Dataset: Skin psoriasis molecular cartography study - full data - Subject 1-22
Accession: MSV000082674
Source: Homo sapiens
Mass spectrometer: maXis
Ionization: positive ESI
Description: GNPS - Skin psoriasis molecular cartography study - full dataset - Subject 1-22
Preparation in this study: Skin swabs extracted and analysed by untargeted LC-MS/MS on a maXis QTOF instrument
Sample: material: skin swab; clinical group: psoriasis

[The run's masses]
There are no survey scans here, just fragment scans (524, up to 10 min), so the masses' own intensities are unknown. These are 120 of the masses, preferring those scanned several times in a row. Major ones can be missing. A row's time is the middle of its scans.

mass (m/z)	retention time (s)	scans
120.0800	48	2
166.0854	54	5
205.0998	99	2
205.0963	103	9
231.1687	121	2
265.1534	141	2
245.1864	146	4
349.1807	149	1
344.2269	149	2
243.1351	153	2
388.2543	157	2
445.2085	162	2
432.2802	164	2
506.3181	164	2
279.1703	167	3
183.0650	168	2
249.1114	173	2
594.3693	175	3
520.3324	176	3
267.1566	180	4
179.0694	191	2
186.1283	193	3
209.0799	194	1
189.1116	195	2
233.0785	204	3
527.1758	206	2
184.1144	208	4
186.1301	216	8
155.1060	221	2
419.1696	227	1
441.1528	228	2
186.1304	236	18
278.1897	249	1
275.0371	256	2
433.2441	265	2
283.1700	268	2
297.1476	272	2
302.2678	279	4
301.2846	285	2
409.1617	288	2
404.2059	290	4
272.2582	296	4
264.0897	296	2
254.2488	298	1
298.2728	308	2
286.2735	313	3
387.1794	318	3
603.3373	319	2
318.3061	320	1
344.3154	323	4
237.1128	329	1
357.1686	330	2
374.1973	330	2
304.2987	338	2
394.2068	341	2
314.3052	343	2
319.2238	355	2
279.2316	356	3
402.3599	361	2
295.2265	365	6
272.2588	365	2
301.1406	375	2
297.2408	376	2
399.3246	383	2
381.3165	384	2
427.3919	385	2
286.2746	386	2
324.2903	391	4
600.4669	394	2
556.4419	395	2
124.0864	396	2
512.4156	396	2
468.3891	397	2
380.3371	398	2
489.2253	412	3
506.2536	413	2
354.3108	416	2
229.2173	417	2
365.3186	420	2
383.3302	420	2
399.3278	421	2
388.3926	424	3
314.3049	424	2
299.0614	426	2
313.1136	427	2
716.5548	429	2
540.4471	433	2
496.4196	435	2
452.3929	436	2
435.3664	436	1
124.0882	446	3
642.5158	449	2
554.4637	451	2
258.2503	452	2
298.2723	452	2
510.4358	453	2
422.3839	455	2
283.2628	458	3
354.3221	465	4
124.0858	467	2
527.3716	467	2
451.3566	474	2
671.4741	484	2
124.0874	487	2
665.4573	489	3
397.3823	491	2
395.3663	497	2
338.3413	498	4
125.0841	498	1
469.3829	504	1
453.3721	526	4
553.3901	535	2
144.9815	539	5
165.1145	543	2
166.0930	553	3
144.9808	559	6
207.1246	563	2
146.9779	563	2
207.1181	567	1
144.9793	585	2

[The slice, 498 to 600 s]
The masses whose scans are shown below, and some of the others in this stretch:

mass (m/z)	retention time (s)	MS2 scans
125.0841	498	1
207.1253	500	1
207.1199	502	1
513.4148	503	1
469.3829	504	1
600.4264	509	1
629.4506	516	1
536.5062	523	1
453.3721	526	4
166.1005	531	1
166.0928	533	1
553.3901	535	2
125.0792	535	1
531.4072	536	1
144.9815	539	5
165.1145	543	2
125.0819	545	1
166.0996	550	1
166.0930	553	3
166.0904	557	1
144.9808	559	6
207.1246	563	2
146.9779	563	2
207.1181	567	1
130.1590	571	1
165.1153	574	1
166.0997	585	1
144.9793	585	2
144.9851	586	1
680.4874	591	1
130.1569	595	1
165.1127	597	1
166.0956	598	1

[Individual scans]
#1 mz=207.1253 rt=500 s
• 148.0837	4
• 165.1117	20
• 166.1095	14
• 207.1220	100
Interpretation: Tentative composition C10H15N4O+. This scan alone may not settle the call.

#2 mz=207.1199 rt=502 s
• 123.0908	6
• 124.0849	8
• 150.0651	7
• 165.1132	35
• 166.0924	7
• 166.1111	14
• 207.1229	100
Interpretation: Tentative composition C8H16N4NaO+. This ion alone may not settle the call. Estimated probability 0.68.
Annotated peaks:
  207.1229 precursor
  165.1132 C8H13N4+
  124.0849 C4H11N3Na+ loss of C4H5NO
  123.0908 C7H11N2+ loss of CH5N2NaO

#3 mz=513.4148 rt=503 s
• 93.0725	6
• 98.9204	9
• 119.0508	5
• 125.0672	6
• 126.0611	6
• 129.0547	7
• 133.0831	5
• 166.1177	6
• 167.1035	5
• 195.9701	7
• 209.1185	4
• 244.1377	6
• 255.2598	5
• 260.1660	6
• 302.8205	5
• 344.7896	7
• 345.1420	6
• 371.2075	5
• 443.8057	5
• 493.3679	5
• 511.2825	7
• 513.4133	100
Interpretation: Tentative composition C28H58NaO6+. This ion alone may not settle the call.

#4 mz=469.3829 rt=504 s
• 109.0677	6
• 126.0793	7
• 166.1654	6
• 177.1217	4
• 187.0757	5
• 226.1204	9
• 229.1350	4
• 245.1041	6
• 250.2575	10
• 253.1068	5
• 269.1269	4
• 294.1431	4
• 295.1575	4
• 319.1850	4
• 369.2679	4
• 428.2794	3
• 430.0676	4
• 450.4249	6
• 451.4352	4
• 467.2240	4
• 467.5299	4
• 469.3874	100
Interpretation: Tentative composition C26H54NaO5+. This ion alone may not settle the call.

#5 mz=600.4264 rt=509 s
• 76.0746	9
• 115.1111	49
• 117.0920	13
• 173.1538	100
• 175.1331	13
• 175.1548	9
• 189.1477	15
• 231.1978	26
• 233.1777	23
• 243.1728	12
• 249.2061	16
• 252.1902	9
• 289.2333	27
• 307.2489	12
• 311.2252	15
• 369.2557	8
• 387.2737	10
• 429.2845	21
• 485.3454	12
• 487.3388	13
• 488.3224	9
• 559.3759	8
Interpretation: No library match. No formula scored well. Small ions: 117.0920 C6H13O2+, 76.0746 C3H10NO+.

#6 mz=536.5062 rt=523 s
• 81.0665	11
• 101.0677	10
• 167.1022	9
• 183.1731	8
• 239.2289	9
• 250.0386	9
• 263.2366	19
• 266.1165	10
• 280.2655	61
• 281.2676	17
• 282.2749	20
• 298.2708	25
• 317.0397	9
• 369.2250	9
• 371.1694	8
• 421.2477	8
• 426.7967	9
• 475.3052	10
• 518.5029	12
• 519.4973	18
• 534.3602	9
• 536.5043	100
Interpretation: Tentative composition C34H66NO3+. This scan alone may not settle the call.

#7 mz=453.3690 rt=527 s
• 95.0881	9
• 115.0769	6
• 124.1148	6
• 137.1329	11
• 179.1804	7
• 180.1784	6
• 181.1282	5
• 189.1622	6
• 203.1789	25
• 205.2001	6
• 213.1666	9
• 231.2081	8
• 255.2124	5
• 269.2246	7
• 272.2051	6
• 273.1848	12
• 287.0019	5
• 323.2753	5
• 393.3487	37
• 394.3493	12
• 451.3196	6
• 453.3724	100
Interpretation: Ion formula C31H49O2+; adduct and structure open. This scan alone may not settle the call.

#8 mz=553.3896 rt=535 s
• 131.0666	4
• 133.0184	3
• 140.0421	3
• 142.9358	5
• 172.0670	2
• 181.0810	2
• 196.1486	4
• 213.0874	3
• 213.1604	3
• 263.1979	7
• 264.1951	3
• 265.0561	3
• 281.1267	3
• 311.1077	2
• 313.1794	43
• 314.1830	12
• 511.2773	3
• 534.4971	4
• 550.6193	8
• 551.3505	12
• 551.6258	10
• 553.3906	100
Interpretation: Tentatively vitamin e succinate, Cc1c(C)c2c(c(C)c1OC(=O)CCC(=O)O)CCC(C)(CCCC(C)CCCC(C)CCCC(C)C)O2 or a related isomer (C33H54O5, [M+Na]+). This scan alone may not settle the call. Estimated probability 0.53.
Annotated peaks:
  553.3906 precursor
  263.1979 C15H28NaO2+
  213.0874 C12H14NaO2+

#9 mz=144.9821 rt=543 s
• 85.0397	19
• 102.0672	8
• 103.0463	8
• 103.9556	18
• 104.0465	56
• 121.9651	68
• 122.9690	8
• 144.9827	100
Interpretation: Reads as inorganic or metal-containing ion. Estimated probability 0.80.

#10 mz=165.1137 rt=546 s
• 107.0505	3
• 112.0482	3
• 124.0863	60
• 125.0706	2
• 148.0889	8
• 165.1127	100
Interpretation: Tentative composition C8H13N4+. This scan alone may not settle the call. Estimated probability 0.80.
Annotated peaks:
  165.1127 precursor
  124.0863 C6H10N3+ loss of C2H3N

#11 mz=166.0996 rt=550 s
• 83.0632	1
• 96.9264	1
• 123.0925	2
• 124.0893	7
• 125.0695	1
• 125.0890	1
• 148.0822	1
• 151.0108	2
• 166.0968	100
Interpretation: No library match. No formula scored well. Neutral losses: C2H2O to 124.0893. Small ions: 123.0925 C7H11N2+.

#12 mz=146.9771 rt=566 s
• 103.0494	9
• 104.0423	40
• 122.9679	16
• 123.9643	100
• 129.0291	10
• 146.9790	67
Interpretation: Reads as inorganic or metal-containing ion. This scan alone may not settle the call. Estimated probability 0.63.

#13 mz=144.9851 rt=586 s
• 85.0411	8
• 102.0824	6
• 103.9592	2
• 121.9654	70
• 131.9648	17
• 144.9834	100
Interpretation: Reads as inorganic or metal-containing ion. This scan alone may not settle the call. Estimated probability 0.62.

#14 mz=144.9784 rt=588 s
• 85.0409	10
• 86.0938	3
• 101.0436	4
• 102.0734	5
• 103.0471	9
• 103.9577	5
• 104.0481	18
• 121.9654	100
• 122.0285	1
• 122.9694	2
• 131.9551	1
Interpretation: Reads as inorganic or metal-containing ion. Estimated probability 0.80.

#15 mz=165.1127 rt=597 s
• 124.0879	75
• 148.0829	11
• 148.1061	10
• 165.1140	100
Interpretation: Tentative composition C8H13N4+. Estimated probability 0.89.
Annotated peaks:
  165.1140 precursor
  124.0879 C6H10N3+ loss of C2H3N

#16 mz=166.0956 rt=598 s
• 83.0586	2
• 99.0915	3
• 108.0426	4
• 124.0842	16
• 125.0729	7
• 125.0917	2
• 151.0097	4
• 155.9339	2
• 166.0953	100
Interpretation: Tentative composition C6H13N3NaO+. This scan alone may not settle the call. Estimated probability 0.53.
Annotated peaks:
  166.0953 precursor
  124.0842 C4H11N3Na+ loss of C2H2O
  108.0426 C4H7NNaO+ loss of C2H6N2
  99.0915 C5H11N2+ loss of CH2NNaO
  83.0586 C2H8N2Na+ loss of C4H5NO

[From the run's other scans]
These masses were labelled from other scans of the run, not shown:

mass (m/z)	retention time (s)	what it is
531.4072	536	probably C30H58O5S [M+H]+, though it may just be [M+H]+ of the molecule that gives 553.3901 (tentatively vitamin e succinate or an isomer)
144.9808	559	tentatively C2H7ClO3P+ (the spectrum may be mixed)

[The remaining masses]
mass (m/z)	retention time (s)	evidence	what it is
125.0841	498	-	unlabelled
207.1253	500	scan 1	tentatively C10H15N4O+
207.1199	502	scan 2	tentatively C8H16N4NaO+
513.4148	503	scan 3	tentatively C28H58NaO6+
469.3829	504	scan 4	tentatively C26H54NaO5+
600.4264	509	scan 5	unlabelled
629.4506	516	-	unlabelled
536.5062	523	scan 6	tentatively C34H66NO3+
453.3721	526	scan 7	probably C31H49O2+
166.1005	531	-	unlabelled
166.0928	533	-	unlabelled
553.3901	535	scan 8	tentatively vitamin e succinate or an isomer, C33H54O5 [M+Na]+
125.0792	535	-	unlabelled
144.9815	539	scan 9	probably an inorganic or metal-containing ion
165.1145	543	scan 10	tentatively C8H13N4+
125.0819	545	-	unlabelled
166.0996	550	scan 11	unlabelled
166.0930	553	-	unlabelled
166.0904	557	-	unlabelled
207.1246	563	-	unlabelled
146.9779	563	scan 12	probably an inorganic or metal-containing ion
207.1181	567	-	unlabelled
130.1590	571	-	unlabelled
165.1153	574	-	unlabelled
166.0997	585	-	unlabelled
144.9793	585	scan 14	probably an inorganic or metal-containing ion
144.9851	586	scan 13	probably an inorganic or metal-containing ion
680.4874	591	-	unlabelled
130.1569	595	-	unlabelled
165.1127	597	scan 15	tentatively C8H13N4+
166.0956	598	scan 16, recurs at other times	tentatively C6H13N3NaO+ (perhaps background, or a peak's tail)